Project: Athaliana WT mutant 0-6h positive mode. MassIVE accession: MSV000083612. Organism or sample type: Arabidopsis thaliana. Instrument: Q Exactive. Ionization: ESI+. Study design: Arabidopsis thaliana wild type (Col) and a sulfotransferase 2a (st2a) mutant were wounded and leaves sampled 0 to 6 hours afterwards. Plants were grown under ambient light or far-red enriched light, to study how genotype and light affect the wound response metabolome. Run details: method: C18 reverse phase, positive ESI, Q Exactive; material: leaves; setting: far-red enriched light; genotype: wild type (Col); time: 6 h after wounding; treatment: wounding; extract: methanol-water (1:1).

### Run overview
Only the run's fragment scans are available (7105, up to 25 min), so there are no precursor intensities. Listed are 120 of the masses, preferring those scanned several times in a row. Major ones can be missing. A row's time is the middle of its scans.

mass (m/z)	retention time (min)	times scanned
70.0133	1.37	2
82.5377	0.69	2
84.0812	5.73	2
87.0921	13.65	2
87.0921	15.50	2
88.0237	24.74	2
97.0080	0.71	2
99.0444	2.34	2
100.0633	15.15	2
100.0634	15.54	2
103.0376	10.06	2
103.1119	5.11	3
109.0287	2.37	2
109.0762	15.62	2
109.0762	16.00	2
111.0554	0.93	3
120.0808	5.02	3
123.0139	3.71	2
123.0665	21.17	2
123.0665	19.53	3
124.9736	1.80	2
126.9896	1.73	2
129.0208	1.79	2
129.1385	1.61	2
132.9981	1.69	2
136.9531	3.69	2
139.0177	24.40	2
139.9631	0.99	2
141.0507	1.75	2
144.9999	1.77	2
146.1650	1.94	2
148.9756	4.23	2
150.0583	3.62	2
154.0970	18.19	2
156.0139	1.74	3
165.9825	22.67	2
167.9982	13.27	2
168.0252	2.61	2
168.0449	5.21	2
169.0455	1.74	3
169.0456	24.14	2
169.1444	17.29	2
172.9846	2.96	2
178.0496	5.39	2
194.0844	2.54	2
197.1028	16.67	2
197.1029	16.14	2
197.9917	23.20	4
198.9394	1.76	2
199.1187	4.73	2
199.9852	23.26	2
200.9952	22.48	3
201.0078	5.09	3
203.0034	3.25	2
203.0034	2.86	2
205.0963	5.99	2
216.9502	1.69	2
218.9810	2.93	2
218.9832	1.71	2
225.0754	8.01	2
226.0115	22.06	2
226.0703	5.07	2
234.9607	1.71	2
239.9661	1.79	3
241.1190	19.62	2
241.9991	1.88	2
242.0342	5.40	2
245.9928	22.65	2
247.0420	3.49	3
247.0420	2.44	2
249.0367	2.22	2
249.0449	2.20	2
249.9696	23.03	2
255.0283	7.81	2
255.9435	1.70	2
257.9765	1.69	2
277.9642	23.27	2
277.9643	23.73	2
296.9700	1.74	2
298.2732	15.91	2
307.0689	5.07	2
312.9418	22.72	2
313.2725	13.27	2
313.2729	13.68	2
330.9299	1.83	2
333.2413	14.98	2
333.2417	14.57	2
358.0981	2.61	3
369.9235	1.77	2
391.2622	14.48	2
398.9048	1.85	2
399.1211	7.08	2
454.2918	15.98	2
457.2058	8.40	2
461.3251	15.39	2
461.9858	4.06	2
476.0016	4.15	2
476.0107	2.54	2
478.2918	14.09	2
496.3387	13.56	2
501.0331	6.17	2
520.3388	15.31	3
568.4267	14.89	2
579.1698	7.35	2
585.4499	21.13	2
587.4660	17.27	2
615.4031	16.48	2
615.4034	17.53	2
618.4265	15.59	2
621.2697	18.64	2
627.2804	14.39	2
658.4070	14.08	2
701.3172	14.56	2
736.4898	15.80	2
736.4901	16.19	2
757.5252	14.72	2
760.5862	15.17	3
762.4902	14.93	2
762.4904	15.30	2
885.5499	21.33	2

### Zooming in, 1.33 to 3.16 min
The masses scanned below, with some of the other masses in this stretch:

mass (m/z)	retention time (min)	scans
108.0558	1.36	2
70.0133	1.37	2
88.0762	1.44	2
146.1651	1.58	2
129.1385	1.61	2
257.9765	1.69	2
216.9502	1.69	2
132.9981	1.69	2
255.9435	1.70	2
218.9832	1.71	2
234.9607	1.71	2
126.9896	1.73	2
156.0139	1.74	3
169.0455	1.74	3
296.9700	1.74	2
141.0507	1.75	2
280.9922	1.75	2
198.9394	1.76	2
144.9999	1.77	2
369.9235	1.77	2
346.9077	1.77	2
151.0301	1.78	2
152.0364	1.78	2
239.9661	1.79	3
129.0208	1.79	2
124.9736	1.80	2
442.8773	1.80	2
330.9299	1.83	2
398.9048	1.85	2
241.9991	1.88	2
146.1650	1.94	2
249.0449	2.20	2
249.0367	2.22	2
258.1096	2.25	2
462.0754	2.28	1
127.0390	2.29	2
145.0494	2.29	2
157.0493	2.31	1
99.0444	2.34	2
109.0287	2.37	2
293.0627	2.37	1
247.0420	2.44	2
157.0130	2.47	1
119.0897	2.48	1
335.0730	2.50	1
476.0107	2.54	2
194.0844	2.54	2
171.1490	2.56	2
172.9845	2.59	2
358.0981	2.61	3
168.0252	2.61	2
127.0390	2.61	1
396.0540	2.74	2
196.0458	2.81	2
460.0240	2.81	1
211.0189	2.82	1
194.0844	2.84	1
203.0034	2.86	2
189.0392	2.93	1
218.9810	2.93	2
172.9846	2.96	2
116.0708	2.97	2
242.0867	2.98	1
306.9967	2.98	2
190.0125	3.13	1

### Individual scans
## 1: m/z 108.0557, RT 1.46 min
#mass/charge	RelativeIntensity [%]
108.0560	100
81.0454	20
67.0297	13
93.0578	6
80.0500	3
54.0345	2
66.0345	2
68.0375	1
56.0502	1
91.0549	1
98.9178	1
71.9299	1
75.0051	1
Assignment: The ion is C5H6N3+. (p = 0.98).
Annotated peaks: m/z 54.0345 C3H4N+ loss of C2H2N2; m/z 66.0345 C4H4N+ loss of CH2N2; m/z 67.0297 C3H3N2+ loss of C2H3N; m/z 81.0454 C4H5N2+ loss of HCN; m/z 108.0560 C5H6N3+ (precursor)

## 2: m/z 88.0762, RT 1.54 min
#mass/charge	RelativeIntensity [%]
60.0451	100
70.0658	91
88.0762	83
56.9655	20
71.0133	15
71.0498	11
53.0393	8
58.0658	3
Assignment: C4H10NO+; most likely C4H9NO as [M+H]+. No structure assigned. (p = 0.91).
Annotated peaks: m/z 53.0393 C4H5+ loss of H2O + NH3; m/z 60.0451 C2H6NO+ loss of C2H4; m/z 70.0658 C4H8N+ loss of H2O; m/z 71.0498 C4H7O+ loss of NH3; m/z 88.0762 C4H10NO+ (precursor)
Ranked candidates for C4H9NO [M+H]+: N-ethylacetamide, CCNC(C)=O, p=41%; 3-methylazetidin-2-ol, CC1CNC1O, p=6%; 1-methylazetidin-2-ol, CN1CCC1O, p=6%; 2-methylazetidin-2-ol, CC1(O)CCN1, p=4%; something else, p=43%

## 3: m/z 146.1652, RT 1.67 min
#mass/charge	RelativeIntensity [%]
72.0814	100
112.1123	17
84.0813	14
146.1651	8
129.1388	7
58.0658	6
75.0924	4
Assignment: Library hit: spermidine; C7H19N3; [M+H]+; NCCCCNCCCN. Isomers are not excluded. Compound class: Organic nitrogen compounds / Organonitrogen compounds.
Annotated peaks: m/z 58.0658 C3H8N+ loss of C4H12N2; m/z 72.0814 C4H10N+ (*CCCCN); m/z 75.0924 C3H11N2+ loss of C4H9N; m/z 129.1388 C7H17N2+ loss of NH3; m/z 146.1651 C7H20N3+ (precursor)

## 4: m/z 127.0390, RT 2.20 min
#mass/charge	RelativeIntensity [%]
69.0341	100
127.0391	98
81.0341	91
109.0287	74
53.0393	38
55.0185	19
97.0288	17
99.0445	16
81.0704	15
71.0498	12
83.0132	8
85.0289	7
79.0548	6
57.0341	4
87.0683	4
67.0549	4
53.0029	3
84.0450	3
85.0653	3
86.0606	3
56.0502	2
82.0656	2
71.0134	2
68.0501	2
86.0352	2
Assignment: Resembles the [M+H-H2O]+ spectrum of Monomethyl glutaric acid (COC(=O)CCCC(=O)O, m/z 129.0546); the precursor differs by -H2. 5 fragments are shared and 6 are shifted. Ion formula C6H7O3+. The scaffold is a hypothesis.
Annotated peaks: m/z 53.0029 C3HO+ loss of C3H6O2; m/z 53.0393 C4H5+ loss of C2H2O3; m/z 55.0185 C3H3O+ loss of C3H4O2; m/z 57.0341 C3H5O+ loss of C3H2O2; m/z 69.0341 C4H5O+ loss of C2H2O2; m/z 71.0134 C3H3O2+ loss of C3H4O; m/z 71.0498 C4H7O+ loss of C2O2; m/z 81.0341 C5H5O+ loss of CH2O2; m/z 83.0132 C4H3O2+ loss of C2H4O; m/z 85.0289 C4H5O2+ loss of C2H2O; m/z 97.0288 C5H5O2+ loss of CH2O; m/z 99.0445 C5H7O2+ loss of CO; m/z 109.0287 C6H5O2+ loss of H2O; m/z 127.0391 C6H7O3+ (precursor)

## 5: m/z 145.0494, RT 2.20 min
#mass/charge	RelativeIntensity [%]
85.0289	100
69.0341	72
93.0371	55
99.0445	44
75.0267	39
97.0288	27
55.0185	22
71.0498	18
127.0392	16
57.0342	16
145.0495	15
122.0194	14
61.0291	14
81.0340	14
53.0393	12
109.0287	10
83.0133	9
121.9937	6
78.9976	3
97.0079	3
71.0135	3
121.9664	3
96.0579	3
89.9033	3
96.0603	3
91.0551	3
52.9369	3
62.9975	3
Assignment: The ion is C6H9O4+. (p = 1.00).
Annotated peaks: m/z 53.0393 C4H5+ loss of C2H4O4; m/z 55.0185 C3H3O+ loss of C3H6O3; m/z 57.0342 C3H5O+ loss of C3H4O3; m/z 61.0291 C2H5O2+ loss of C4H4O2; m/z 69.0341 C4H5O+ loss of C2H4O3; m/z 71.0498 C4H7O+ loss of C2H2O3; m/z 81.0340 C5H5O+ loss of CH2O2 + H2O; m/z 83.0133 C4H3O2+ loss of C2H6O2; m/z 85.0289 C4H5O2+ loss of C2H4O2; m/z 97.0288 C5H5O2+ loss of CH4O2; m/z 99.0445 C5H7O2+ loss of CH2O2; m/z 109.0287 C6H5O2+ loss of 2 H2O; m/z 127.0392 C6H7O3+ loss of H2O; m/z 145.0495 C6H9O4+ (precursor)

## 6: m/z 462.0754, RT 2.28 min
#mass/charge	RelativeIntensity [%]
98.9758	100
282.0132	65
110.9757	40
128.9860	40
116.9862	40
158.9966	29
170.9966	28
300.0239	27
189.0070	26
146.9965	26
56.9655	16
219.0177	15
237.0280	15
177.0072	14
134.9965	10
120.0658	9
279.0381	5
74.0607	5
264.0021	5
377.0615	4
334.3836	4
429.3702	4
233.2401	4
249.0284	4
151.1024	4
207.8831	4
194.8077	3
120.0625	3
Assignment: Mass differences fit C6H10O5 to 300.0239, C6H12O6 to 282.0132. Fragments with one fitting formula: 120.0658 C4H10NO3+.

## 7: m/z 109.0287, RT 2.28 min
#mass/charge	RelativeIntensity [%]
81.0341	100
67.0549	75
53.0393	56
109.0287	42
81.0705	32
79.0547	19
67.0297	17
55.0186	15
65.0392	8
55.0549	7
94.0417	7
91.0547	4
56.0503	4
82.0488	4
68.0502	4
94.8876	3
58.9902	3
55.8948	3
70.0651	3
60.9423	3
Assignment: Best ion formula, uncertain: C6H5O2+. (p = 0.76).
Annotated peaks: m/z 53.0393 C4H5+ loss of C2O2; m/z 55.0186 C3H3O+ loss of C3H2O; m/z 65.0392 C5H5+ loss of CO2; m/z 81.0341 C5H5O+ loss of CO; m/z 109.0287 C6H5O2+ (precursor)

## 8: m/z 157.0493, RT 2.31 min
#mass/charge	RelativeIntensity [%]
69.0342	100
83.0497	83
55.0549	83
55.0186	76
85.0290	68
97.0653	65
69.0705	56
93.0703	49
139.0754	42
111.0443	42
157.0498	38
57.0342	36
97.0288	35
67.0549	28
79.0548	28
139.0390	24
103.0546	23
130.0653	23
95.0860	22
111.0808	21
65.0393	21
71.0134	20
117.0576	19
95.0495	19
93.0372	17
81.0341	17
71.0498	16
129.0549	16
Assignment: The ion is C7H9O4+. (p = 1.00).
Annotated peaks: m/z 55.0186 C3H3O+ loss of C4H6O3; m/z 55.0549 C4H7+ loss of C3H2O4; m/z 57.0342 C3H5O+ loss of C4H4O3; m/z 65.0393 C5H5+ loss of C2H4O4; m/z 67.0549 C5H7+ loss of C2H2O4; m/z 69.0342 C4H5O+ loss of C3H4O3; m/z 69.0705 C5H9+ loss of C2O4; m/z 71.0134 C3H3O2+ loss of C4H6O2; m/z 71.0498 C4H7O+ loss of C3H2O3; m/z 79.0548 C6H7+ loss of CH2O4; m/z 81.0341 C5H5O+ loss of C2H4O3; m/z 83.0497 C5H7O+ loss of C2H2O3; m/z 85.0290 C4H5O2+ loss of C3H4O2; m/z 95.0495 C6H7O+ loss of CH2O3; m/z 97.0288 C5H5O2+ loss of C2H4O2; m/z 111.0443 C6H7O2+ loss of CH2O2; m/z 129.0549 C6H9O3+ loss of CO; m/z 139.0390 C7H7O3+ loss of H2O; m/z 157.0498 C7H9O4+ (precursor)

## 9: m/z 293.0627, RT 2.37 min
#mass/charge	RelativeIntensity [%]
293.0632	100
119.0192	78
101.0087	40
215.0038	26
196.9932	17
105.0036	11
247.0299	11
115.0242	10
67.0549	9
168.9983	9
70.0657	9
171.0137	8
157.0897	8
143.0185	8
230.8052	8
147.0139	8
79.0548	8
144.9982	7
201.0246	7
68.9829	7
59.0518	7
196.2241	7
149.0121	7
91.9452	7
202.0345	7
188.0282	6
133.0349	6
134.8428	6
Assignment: Fragments with one fitting formula: 79.0548 C6H7+, 70.0657 C4H8N+, 67.0549 C5H7+.

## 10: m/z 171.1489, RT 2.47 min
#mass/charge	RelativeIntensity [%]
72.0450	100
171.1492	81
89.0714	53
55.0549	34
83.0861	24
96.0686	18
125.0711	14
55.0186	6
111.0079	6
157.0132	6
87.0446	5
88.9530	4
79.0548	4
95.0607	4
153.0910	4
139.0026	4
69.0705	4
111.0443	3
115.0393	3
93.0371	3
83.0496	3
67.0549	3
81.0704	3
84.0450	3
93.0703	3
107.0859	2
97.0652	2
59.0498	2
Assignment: C9H19N2O+; most likely C9H18N2O as [M+H]+. No structure assigned. (p = 0.93).
Annotated peaks: m/z 55.0186 C3H3O+ loss of C6H16N2; m/z 55.0549 C4H7+ loss of C5H12N2O; m/z 72.0450 C3H6NO+ loss of C6H13N; m/z 79.0548 C6H7+; m/z 83.0861 C6H11+ loss of C3H8N2O; m/z 89.0714 C3H9N2O+ loss of C6H10; m/z 171.1492 C9H19N2O+ (precursor)
Ranked candidates for C9H18N2O [M+H]+: 3-Cyclohexyl-1,1-dimethylurea, CN(C)C(=O)NC1CCCCC1, p=25%; something else, p=75%

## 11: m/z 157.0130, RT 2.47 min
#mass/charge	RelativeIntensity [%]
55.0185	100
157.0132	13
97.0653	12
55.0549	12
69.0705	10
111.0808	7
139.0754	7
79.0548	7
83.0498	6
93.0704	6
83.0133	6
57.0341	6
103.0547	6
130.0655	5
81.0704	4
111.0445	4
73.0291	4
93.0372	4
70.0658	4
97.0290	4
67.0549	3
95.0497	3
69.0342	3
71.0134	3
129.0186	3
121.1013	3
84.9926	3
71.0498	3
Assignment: The ion is C6H5O5+. Possibly formed in the source. (p = 0.97).
Annotated peaks: m/z 55.0185 C3H3O+ loss of C3H2O4; m/z 57.0341 C3H5O+ loss of C3O4; m/z 83.0133 C4H3O2+ loss of C2H2O3; m/z 157.0132 C6H5O5+ (precursor)

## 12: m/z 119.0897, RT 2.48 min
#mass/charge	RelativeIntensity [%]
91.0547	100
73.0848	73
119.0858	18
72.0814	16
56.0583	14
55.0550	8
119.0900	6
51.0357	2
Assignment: Mass differences fit CH2O2 to 73.0848.

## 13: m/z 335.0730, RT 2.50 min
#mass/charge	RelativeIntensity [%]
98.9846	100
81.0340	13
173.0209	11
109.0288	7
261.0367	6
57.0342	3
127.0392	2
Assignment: C9H20O11P+; most likely C9H19O11P as [M+H]+. No structure assigned. (p = 0.99). Likely class: Glycerophospholipids.
Annotated peaks: m/z 81.0340 C5H5O+; m/z 98.9846 H4O4P+; m/z 109.0288 C6H5O2+; m/z 173.0209 C3H10O6P+ loss of C6H10O5
Ranked candidates for C9H19O11P [M+H]+: Glycerylphosphoinositol, O=P(O)(OCC(O)CO)OC1C(O)C(O)C(O)C(O)C1O, p=32%; O=P(O)(OCC(O)CO)OC1OC(CO)C(O)C(O)C1O, p=4%; O=P(O)(OC(CO)CO)OC1C(O)C(O)C(O)C(O)C1O (in silico), p=3%; something else, p=61%

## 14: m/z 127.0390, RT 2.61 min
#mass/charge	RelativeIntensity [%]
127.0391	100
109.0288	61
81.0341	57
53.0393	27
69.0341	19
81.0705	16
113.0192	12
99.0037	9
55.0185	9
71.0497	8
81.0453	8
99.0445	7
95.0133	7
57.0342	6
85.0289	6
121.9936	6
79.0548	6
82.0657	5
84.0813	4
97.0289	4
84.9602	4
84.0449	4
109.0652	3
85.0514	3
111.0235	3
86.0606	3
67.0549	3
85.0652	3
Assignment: The ion is C6H7O3+. (p = 1.00).
Annotated peaks: m/z 53.0393 C4H5+ loss of C2H2O3; m/z 55.0185 C3H3O+ loss of C3H4O2; m/z 57.0342 C3H5O+ loss of C3H2O2; m/z 69.0341 C4H5O+ loss of C2H2O2; m/z 71.0497 C4H7O+ loss of C2O2; m/z 81.0341 C5H5O+ loss of CH2O2; m/z 85.0289 C4H5O2+ loss of C2H2O; m/z 95.0133 C5H3O2+ loss of CH4O; m/z 97.0289 C5H5O2+ loss of CH2O; m/z 99.0445 C5H7O2+ loss of CO; m/z 109.0288 C6H5O2+ loss of H2O; m/z 127.0391 C6H7O3+ (precursor)

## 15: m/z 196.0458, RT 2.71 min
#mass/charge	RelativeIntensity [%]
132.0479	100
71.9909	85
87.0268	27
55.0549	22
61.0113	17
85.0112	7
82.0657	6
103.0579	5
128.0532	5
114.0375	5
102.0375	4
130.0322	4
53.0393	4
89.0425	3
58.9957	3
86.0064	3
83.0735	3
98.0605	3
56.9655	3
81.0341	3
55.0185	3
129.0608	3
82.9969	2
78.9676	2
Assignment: C6H14NO2S2+; most likely C6H13NO2S2 as [M+H]+. No structure assigned. (p = 0.99).
Annotated peaks: m/z 55.0549 C4H7+ loss of C2H7NO2S2; m/z 61.0113 C2H5S+ loss of C4H9NO2S; m/z 71.9909 C2H2NS+; m/z 82.0657 C5H8N+; m/z 85.0112 C4H5S+; m/z 87.0268 C4H7S+ loss of C2H7NO2S; m/z 103.0579 C5H11S+ loss of CH3NO2S; m/z 114.0375 C5H8NS+; m/z 128.0532 C6H10NS+; m/z 132.0479 C5H10NOS+ loss of CH4OS

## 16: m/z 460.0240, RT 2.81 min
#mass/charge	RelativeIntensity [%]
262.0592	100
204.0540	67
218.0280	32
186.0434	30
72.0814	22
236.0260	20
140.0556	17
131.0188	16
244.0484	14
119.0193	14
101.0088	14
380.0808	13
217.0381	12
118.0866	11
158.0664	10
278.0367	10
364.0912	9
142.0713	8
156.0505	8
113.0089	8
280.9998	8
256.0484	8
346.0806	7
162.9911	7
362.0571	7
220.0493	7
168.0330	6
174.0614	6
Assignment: Fragments with one fitting formula: 118.0866 C5H12NO2+, 72.0814 C4H10N+.

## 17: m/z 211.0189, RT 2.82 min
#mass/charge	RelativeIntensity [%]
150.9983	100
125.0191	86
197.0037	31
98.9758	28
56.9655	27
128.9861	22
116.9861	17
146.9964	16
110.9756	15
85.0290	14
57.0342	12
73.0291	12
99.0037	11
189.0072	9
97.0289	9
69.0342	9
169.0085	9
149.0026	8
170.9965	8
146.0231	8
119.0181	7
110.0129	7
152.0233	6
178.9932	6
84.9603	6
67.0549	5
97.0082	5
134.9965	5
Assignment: Candidate ion formulas, none certain: C6H12O4PS+ 0.10. Mass differences fit C2H4O2 to 150.9983, C3H2O3 to 125.0191. Fragments with one fitting formula: 97.0289 C5H5O2+, 85.0290 C4H5O2+, 69.0342 C4H5O+, 57.0342 C3H5O+.

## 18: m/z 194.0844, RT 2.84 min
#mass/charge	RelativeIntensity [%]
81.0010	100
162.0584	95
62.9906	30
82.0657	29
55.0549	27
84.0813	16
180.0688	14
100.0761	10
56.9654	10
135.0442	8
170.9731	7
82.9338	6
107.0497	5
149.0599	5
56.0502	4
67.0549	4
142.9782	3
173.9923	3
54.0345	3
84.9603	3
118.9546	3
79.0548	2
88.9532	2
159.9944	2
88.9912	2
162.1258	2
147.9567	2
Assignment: C7H16NO3S+; most likely C7H15NO3S as [M+H]+. No structure assigned. (p = 0.83).
Annotated peaks: m/z 55.0549 C4H7+ loss of C3H9NO3S; m/z 62.9906 CH3OS+ loss of C6H13NO2; m/z 81.0010 CH5O2S+ loss of C6H11NO; m/z 82.0657 C5H8N+; m/z 84.0813 C5H10N+ loss of C2H6O3S; m/z 100.0761 C5H10NO+ loss of C2H6O2S; m/z 107.0497 C7H7O+; m/z 162.0584 C6H12NO2S+ loss of CH4O; m/z 180.0688 C6H14NO3S+ loss of CH2

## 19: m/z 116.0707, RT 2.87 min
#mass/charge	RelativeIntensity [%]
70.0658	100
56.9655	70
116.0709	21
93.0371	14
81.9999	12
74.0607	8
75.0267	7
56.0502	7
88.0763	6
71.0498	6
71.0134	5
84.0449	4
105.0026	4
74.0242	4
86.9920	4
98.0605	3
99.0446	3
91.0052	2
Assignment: C5H10NO2+; most likely C5H9NO2 as [M+H]+. No structure assigned. (p = 0.94).
Annotated peaks: m/z 56.0502 C3H6N+ loss of C2H4O2; m/z 70.0658 C4H8N+ loss of CH2O2; m/z 71.0134 C3H3O2+ loss of C2H7N; m/z 71.0498 C4H7O+ loss of CH3NO; m/z 74.0607 C3H8NO+ loss of C2H2O; m/z 84.0449 C4H6NO+ loss of CH4O; m/z 88.0763 C4H10NO+ loss of CO; m/z 116.0709 C5H10NO2+ (precursor)
Ranked candidates for C5H9NO2 [M+H]+: Allylglycine, C=CCC(N)C(=O)O, p=11%; Proline, O=C(O)C1CCCN1, p=8%; 3-amino-5-methyloxolan-2-one, CC1CC(N)C(=O)O1, p=4%; something else, p=77%

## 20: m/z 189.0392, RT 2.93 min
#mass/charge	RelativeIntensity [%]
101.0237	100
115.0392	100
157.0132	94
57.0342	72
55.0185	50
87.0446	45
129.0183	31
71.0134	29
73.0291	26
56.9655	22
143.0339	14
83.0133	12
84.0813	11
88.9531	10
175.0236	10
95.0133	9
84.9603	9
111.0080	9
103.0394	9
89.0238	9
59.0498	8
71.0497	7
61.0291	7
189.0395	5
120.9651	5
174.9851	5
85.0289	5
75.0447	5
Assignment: The ion is best explained as C7H9O6+.
Annotated peaks: m/z 55.0185 C3H3O+ loss of C4H6O5; m/z 57.0342 C3H5O+ loss of C4H4O5; m/z 59.0498 C3H7O+ loss of C4H2O5; m/z 61.0291 C2H5O2+ loss of C5H4O4; m/z 71.0134 C3H3O2+ loss of C4H6O4; m/z 71.0497 C4H7O+ loss of C3H2O5; m/z 73.0291 C3H5O2+ loss of C4H4O4; m/z 75.0447 C3H7O2+ loss of C4H2O4; m/z 83.0133 C4H3O2+ loss of C3H6O4; m/z 85.0289 C4H5O2+ loss of C3H4O4; m/z 87.0446 C4H7O2+ loss of C3H2O4; m/z 89.0238 C3H5O3+ loss of C4H4O3; m/z 95.0133 C5H3O2+ loss of C2H6O4; m/z 101.0237 C4H5O3+ loss of C3H4O3; m/z 103.0394 C4H7O3+ loss of C3H2O3; m/z 111.0080 C5H3O3+ loss of C2H6O3; m/z 115.0392 C5H7O3+ loss of C2H2O3; m/z 129.0183 C5H5O4+ loss of C2H4O2; m/z 143.0339 C6H7O4+ loss of CH2O2; m/z 157.0132 C6H5O5+ loss of CH4O; m/z 175.0236 C6H7O6+ loss of CH2; m/z 189.0395 C7H9O6+ (precursor)

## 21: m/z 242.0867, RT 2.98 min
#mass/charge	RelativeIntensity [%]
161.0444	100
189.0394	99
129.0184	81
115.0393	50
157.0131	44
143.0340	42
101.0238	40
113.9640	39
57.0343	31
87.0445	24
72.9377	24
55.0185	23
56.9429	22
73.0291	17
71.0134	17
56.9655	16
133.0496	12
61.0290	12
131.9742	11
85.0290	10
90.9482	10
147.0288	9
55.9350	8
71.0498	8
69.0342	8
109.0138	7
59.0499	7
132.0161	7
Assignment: C7H16NO8+; most likely C7H12O8 as [M+NH4]+. No structure assigned. (p = 0.99).
Annotated peaks: m/z 55.0185 C3H3O+; m/z 57.0343 C3H5O+ loss of C4H11NO7; m/z 59.0499 C3H7O+ loss of C4H9NO7; m/z 61.0290 C2H5O2+ loss of C5H11NO6; m/z 69.0342 C4H5O+; m/z 71.0134 C3H3O2+; m/z 71.0498 C4H7O+ loss of C3H9NO7; m/z 73.0291 C3H5O2+ loss of C4H11NO6; m/z 85.0290 C4H5O2+; m/z 87.0445 C4H7O2+ loss of C3H9NO6; m/z 101.0238 C4H5O3+; m/z 109.0138 C2H5O5+ loss of C5H11NO3; m/z 115.0393 C5H7O3+; m/z 129.0184 C5H5O4+; m/z 133.0496 C5H9O4+ loss of C2H7NO4; m/z 143.0340 C6H7O4+; m/z 147.0288 C5H7O5+; m/z 157.0131 C6H5O5+; m/z 161.0444 C6H9O5+; m/z 189.0394 C7H9O6+ loss of 2 H2O + NH3

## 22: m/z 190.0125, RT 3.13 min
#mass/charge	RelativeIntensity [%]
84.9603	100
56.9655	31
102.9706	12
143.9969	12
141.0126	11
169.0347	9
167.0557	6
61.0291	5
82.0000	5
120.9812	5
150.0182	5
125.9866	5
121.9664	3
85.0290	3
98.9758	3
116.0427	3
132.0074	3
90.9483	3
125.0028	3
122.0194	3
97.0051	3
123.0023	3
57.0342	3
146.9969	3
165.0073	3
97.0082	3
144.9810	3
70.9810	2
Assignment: Likely calcium adduct ion: CaC3H8N3O4+. (p = 0.58)

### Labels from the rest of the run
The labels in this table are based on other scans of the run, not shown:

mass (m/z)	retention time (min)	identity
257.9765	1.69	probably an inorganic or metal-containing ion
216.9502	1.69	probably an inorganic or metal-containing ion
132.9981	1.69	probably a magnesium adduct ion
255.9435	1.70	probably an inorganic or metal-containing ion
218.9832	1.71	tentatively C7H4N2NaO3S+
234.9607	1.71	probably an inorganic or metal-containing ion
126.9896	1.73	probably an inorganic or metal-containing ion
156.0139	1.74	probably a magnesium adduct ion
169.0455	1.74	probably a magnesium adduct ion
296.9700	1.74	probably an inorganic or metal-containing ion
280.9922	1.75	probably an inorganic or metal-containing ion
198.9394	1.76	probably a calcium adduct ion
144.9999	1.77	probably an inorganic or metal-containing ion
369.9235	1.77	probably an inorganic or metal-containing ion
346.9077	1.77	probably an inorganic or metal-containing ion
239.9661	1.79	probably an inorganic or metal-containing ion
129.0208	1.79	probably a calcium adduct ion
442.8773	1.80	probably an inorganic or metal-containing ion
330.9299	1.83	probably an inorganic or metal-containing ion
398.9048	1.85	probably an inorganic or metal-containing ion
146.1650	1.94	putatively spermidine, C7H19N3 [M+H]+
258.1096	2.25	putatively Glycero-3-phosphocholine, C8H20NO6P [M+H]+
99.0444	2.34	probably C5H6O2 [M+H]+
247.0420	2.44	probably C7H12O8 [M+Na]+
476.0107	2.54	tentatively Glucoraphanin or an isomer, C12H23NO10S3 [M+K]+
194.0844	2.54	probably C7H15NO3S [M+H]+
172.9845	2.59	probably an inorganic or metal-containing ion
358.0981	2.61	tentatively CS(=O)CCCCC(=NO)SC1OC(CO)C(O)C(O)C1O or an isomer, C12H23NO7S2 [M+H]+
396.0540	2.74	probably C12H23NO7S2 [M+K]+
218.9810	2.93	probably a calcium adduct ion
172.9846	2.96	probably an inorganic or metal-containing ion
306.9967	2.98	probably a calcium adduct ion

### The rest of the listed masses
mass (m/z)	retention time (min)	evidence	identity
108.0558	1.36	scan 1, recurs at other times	C5H6N3+ (perhaps background, or a peak's tail)
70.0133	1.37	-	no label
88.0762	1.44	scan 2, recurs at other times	probably C4H9NO [M+H]+ (perhaps background, or a peak's tail)
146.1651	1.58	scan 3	putatively spermidine, C7H19N3 [M+H]+
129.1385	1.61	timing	probably [M+H-NH3]+ of the molecule that gives 146.1651 (putatively spermidine)
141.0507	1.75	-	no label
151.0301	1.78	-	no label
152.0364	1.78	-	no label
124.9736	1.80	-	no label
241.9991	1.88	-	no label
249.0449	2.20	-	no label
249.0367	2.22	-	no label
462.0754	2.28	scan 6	no label
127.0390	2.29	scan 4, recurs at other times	C6H7O3+ (perhaps background, or a peak's tail)
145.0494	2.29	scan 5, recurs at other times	C6H9O4+ (perhaps background, or a peak's tail)
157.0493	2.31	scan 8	C7H9O4+
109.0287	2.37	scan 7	tentatively C6H5O2+
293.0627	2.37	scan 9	no label
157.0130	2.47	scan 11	probably C6H5O5+
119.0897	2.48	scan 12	no label
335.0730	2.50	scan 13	probably C9H19O11P [M+H]+
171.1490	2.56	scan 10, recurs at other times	probably C9H18N2O [M+H]+ (perhaps background, or a peak's tail)
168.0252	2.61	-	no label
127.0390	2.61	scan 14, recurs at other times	C6H7O3+ (perhaps background, or a peak's tail)
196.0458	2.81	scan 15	probably C6H13NO2S2 [M+H]+
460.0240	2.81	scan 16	no label
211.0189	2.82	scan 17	no label
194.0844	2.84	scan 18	probably C7H15NO3S [M+H]+
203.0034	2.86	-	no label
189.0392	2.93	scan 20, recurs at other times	C7H9O6+ (perhaps background, or a peak's tail)
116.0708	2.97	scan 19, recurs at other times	probably C5H9NO2 [M+H]+ (perhaps background, or a peak's tail)
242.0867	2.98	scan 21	probably C7H12O8 [M+NH4]+
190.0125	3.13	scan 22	probably a calcium adduct ion

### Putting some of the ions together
- At 1.58 min, 2 masses probably come from one molecule, putatively spermidine (C7H19N3): 146.1651 [M+H]+ and 129.1385 [M+H-NH3]+.